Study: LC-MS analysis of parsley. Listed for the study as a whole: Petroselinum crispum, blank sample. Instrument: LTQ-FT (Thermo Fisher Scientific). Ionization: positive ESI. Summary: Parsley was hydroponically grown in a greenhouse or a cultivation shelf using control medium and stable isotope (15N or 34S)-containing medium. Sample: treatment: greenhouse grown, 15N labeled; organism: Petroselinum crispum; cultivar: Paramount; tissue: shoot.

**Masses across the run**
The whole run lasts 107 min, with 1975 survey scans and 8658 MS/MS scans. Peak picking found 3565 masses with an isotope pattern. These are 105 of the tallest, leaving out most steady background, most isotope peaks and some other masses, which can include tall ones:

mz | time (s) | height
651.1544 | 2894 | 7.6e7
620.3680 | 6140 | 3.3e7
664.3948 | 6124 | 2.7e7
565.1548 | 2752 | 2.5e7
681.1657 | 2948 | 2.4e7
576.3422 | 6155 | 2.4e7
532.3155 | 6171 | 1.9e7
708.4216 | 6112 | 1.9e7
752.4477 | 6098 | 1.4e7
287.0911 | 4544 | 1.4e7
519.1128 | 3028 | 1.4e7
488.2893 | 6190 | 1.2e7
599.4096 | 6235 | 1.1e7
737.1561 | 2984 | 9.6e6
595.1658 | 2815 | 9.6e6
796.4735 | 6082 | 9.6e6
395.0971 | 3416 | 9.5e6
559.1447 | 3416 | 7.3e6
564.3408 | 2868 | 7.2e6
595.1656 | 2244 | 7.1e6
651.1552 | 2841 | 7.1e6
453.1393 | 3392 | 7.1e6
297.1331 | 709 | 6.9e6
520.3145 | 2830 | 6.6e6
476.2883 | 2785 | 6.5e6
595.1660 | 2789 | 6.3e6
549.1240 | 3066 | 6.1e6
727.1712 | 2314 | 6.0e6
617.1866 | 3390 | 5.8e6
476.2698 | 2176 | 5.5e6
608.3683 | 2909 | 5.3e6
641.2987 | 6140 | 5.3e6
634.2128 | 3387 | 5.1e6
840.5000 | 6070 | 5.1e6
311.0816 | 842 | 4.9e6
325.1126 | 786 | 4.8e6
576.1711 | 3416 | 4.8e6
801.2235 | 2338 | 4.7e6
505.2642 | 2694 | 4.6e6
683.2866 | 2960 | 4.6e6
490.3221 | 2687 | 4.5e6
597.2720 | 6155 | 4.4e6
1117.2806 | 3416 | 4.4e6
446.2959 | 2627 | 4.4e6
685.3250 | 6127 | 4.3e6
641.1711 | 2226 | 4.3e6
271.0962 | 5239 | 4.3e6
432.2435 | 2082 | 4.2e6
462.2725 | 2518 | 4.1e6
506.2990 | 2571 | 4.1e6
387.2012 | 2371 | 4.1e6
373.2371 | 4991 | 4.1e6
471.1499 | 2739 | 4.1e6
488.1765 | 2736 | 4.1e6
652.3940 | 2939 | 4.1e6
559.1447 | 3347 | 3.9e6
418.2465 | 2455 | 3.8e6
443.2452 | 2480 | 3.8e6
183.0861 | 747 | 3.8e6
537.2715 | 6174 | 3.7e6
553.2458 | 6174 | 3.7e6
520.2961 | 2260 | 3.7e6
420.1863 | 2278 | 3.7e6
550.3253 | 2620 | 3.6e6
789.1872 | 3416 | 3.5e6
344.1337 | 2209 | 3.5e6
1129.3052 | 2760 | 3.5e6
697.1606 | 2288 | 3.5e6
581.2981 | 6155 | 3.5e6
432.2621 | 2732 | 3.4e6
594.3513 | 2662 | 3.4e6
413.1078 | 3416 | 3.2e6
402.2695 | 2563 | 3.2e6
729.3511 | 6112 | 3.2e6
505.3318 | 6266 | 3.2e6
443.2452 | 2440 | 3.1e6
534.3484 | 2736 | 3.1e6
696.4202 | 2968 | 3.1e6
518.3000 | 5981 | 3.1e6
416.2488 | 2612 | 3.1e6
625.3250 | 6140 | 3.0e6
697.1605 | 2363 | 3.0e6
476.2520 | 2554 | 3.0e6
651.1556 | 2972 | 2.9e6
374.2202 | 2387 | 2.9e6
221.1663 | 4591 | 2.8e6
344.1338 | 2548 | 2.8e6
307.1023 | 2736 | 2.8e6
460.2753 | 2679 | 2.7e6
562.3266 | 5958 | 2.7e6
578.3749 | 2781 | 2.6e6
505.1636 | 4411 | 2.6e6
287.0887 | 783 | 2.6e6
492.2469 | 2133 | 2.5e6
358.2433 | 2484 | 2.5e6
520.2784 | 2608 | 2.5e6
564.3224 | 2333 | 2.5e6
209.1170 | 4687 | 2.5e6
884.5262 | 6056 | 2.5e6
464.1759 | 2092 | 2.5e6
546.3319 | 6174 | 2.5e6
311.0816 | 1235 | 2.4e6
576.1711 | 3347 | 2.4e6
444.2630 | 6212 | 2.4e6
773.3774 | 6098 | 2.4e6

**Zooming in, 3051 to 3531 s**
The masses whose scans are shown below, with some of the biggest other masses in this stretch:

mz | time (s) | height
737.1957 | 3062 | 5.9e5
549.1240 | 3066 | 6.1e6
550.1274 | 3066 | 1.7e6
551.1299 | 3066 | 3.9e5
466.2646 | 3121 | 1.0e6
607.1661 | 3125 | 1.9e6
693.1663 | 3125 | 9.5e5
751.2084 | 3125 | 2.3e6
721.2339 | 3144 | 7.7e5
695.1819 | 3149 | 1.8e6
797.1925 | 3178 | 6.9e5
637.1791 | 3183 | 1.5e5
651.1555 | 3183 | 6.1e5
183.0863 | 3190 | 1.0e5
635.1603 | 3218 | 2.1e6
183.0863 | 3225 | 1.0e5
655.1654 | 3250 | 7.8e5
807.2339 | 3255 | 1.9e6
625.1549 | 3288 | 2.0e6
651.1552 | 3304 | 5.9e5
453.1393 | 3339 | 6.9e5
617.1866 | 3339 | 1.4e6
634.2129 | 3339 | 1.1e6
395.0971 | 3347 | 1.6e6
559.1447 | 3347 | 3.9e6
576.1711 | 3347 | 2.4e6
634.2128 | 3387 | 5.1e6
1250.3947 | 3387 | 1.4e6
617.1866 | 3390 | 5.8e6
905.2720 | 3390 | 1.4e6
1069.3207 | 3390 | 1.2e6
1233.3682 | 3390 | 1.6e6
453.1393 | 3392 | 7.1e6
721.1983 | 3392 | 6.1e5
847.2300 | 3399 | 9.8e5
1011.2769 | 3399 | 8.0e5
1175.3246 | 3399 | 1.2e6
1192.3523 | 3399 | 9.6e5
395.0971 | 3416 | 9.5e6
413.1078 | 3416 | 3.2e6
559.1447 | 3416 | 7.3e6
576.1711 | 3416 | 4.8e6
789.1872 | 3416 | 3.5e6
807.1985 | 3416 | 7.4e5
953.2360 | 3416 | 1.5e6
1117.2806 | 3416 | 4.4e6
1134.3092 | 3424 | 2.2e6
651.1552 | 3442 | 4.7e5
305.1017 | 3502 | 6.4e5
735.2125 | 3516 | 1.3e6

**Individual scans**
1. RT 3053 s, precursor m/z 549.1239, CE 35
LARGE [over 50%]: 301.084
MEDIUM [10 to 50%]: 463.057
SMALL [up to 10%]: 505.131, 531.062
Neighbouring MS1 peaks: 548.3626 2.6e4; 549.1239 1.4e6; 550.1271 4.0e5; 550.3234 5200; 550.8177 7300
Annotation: Best ion formula, uncertain: C25H25O14+. A better scan would help confirm this.

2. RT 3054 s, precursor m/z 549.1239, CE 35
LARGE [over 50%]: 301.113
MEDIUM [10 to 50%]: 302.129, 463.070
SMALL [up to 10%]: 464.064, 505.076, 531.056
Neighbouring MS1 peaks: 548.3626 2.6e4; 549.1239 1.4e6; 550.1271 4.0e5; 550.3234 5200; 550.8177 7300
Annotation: Best ion formula, uncertain: C25H25O14+. A better scan would help confirm this.

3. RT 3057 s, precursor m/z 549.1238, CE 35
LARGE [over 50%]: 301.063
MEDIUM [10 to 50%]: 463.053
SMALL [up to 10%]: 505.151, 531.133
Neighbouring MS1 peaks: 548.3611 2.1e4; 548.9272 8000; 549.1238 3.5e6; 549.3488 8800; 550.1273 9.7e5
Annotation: Best ion formula, uncertain: C25H25O14+. A better scan would help confirm this.

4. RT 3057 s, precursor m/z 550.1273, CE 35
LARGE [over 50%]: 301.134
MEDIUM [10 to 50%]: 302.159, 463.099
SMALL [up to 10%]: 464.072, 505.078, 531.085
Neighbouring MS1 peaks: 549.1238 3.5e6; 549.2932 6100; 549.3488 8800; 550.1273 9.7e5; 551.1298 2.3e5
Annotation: Best ion formula, uncertain: C25H25O14+. What was isolated is the M+1 isotope of that ion.

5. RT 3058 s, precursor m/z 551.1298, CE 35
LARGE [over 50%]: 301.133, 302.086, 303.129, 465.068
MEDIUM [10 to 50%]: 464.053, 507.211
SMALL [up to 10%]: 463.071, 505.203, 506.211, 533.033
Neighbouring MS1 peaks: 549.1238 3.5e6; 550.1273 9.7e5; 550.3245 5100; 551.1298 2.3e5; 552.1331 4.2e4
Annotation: Best ion formula, uncertain: C25H25O14+. What was isolated is the M+2 isotope of that ion.

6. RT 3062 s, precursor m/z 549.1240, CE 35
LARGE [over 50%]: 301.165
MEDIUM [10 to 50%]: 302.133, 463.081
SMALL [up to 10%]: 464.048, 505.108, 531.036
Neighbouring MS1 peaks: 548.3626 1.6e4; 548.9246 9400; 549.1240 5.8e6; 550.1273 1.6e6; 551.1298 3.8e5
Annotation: Best ion formula, uncertain: C25H25O14+. A better scan would help confirm this.

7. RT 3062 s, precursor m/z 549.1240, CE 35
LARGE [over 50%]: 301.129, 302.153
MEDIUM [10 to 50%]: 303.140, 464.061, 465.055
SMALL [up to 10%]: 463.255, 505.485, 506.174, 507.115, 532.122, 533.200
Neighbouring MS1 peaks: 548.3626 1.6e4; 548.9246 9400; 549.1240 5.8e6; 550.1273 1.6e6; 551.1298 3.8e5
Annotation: Best ion formula, uncertain: C25H25O14+. A better scan would help confirm this.

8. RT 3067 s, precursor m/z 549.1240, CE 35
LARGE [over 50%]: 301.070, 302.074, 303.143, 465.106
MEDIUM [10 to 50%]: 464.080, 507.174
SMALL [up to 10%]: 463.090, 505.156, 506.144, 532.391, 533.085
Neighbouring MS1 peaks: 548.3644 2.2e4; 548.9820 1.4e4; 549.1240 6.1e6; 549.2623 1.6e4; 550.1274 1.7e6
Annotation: Best ion formula, uncertain: C25H25O14+.
Peak formulas, by exact mass: 301.070: C16H13O6+
Possible structures for C25H24O14 [M+H]+ (probability): COc1c(OC2OC(COC(=O)CC(=O)O)C(O)C(O)C2O)cc2oc(-c3ccc(O)cc3)cc(=O)c2c1O 16% | COc1c(OC2OC(COC(=O)CC(=O)O)C(O)C(O)C2O)cc2occ(-c3ccc(O)cc3)c(=O)c2c1O 7% | other 77%

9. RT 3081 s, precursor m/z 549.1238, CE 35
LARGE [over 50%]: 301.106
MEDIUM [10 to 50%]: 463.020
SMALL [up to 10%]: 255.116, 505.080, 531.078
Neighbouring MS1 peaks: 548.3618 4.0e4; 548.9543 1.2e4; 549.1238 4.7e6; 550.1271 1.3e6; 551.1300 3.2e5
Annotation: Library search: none. Formula candidates: C25H25O14+ 0.58. Top candidate: [M+H]+ of C25H24O14.

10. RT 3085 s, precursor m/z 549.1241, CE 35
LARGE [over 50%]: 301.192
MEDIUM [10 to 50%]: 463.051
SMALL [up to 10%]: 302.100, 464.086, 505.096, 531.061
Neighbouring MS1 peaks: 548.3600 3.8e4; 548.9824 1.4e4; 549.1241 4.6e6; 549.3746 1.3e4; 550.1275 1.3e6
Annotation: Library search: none. Formula candidates: C17H31N2O14P2+ 0.25.

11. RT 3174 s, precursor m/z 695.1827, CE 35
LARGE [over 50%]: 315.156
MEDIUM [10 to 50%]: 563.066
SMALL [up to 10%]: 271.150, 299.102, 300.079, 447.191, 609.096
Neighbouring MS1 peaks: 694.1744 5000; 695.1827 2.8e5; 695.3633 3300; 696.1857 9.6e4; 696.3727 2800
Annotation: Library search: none. Formula candidates: C32H31N4O14+ 0.11.

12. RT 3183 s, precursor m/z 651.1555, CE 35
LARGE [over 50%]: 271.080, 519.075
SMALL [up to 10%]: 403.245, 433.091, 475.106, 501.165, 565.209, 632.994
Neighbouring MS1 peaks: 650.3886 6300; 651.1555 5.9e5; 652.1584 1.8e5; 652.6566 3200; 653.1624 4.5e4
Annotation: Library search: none. Formula candidates: C21H37N2O17P2+ 0.39.

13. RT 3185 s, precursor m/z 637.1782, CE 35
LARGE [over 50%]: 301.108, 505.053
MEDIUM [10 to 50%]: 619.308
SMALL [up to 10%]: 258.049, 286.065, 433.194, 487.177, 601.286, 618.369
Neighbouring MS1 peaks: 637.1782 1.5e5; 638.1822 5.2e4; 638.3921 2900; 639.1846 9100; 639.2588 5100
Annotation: Ion formula C29H33O16+; adduct and structure open. A better scan would help confirm this.
Peak formulas, by exact mass: 301.108: C17H17O5+
Possible structures for C29H32O16 [M+H]+ (probability): COc1cc(-c2cc(=O)c3c(O)cc(OC4OC(COC(C)=O)C(O)C(O)C4OC4OCC(O)(CO)C4O)cc3o2)ccc1O 13% | COc1ccc(-c2cc(=O)c3c(O)cc(OC4OC(COC(C)=O)C(O)C(O)C4OC4OCC(O)(CO)C4O)cc3o2)cc1O 11% | COc1ccc(-c2cc(=O)c3c(OC4OCC(O)(CO)C4O)cc(OC4OC(COC(C)=O)C(O)C(O)C4O)cc3o2)cc1O 5% | other 71%

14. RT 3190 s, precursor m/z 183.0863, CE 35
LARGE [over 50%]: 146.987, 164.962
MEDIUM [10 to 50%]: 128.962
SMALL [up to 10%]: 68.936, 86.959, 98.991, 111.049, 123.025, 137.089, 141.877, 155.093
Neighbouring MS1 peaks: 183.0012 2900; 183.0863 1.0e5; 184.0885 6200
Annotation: Best ion formula, uncertain: C6H15O6+. Some main peaks are unassigned, so the spectrum may be mixed.

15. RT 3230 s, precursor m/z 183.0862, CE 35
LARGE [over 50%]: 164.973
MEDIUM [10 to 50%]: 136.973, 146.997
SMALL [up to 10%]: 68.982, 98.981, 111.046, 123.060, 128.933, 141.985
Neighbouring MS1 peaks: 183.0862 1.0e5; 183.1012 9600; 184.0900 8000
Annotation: Best ion formula, uncertain: C6H15O6+. Some main peaks are unassigned, so the spectrum may be mixed.

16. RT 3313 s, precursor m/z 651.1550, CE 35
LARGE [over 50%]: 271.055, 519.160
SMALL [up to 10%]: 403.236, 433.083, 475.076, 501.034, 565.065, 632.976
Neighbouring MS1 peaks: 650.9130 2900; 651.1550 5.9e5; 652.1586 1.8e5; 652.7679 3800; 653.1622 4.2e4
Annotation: Best ion formula, uncertain: C29H31O17+.
Peak formulas, by exact mass: 433.083: C13H21O16+
Possible structures (probability): Malonylapiin, O=C(O)CC(=O)OCC1OC(Oc2cc(O)c3c(=O)cc(-c4ccc(O)cc4)oc3c2)C(OC2OCC(O)(CO)C2O)C(O)C1O as [M+H]+ 10% | Apigenin 7-O-(6''-malonyl-apiosyl-glucoside), O=C(O)CC(=O)OCC1OC(OCC2OC(Oc3cc(O)c4c(=O)cc(-c5ccc(O)cc5)oc4c3)C(O)C(O)C2O)C(O)C1O as [M+H]+ 4% | O=C(O)CC(=O)OCC1OC(Oc2cc3c(O)cc(O)cc3[o+]c2-c2ccc(O)cc2)C(OC2OCC(O)C(O)C2O)C(O)C1O as [M]+ 3% | other 83%

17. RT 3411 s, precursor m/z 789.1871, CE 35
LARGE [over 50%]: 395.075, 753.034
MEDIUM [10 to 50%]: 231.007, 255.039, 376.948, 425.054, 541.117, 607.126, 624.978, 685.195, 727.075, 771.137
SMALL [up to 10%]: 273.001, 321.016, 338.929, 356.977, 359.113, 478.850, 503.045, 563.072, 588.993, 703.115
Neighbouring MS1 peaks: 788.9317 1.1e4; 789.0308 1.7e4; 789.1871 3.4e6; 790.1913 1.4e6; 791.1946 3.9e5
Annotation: Best ion formula, uncertain: C36H37O20+.

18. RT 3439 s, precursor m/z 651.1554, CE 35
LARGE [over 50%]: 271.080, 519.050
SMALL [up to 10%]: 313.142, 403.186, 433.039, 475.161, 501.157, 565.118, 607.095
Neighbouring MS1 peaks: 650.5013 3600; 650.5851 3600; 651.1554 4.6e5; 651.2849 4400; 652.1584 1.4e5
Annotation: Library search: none. Formula candidates: C21H37N2O17P2+ 0.31.

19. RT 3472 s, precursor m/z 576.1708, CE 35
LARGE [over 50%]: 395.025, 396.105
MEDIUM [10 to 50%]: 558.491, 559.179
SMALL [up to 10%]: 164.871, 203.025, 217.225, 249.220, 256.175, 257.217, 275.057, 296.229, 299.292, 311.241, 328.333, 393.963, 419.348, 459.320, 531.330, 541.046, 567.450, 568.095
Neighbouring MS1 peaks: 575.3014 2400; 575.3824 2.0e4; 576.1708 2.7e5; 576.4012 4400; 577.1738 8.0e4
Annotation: Best ion formula, uncertain: C27H30NO13+.
Peak formulas, by exact mass: 395.025: C16H11O12+ | 396.105: C18H20O10+•

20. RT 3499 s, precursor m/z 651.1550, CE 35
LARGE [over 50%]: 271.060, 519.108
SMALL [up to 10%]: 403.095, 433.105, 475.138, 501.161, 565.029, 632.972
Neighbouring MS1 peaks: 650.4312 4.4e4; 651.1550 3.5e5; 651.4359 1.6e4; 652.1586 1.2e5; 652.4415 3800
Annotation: Best ion formula, uncertain: C29H31O17+. The call may need more than this one scan.
Peak formulas, by exact mass: 271.060: C15H11O5+

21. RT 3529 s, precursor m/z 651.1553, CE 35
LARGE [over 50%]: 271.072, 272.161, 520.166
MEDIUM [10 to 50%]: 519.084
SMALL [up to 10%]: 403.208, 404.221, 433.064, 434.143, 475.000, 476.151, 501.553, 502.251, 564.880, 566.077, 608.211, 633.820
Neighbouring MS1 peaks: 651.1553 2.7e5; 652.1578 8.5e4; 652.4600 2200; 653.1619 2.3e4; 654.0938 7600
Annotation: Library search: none. Formula candidates: C21H37N2O17P2+ 0.12.

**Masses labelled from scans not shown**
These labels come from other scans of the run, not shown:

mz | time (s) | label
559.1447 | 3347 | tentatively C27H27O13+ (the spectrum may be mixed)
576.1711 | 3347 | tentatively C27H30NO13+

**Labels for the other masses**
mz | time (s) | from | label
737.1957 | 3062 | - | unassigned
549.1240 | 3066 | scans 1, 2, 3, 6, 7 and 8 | tentatively C25H25O14+
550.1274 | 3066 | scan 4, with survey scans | probably an isotope peak of 549.1240
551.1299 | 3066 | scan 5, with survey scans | probably an isotope peak of 549.1240
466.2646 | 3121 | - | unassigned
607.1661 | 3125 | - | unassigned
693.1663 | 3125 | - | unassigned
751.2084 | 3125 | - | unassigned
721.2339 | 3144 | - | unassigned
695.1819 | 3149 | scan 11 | unassigned
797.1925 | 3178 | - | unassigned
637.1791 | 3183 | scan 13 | probably C29H33O16+
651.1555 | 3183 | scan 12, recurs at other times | unassigned (perhaps background, or a peak's tail)
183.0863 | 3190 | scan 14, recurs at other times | tentatively C6H15O6+ (the spectrum may be mixed) (perhaps background, or a peak's tail)
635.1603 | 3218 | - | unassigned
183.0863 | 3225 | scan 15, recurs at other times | tentatively C6H15O6+ (the spectrum may be mixed) (perhaps background, or a peak's tail)
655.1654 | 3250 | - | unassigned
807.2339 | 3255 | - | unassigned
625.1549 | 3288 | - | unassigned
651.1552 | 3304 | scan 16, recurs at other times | tentatively C29H31O17+ (perhaps background, or a peak's tail)
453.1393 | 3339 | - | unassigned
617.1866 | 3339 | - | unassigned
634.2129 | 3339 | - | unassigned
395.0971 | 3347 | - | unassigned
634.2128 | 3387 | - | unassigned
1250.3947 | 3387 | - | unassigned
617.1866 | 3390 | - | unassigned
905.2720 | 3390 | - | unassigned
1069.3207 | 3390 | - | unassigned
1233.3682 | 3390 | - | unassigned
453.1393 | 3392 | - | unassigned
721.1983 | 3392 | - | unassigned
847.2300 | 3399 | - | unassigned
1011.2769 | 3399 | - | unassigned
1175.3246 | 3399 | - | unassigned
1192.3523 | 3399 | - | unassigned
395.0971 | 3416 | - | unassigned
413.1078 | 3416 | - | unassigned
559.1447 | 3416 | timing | probably [M+H]+ of the molecule that gives 576.1711 (tentatively C27H26O13)
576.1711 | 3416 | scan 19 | tentatively C27H30NO13+, which with 559.1447 and 1117.2806 fits [M+NH4]+ of C27H26O13
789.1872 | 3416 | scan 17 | tentatively C36H37O20+
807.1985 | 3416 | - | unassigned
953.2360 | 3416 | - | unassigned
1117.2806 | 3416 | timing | probably [2M+H]+ of the molecule that gives 576.1711 (tentatively C27H26O13)
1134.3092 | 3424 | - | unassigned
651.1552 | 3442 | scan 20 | tentatively C29H31O17+
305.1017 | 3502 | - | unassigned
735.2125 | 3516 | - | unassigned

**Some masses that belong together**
- At 3416 s, 3 masses probably come from one molecule, C27H26O13: 576.1711 [M+NH4]+, 559.1447 [M+H]+ and 1117.2806 [2M+H]+.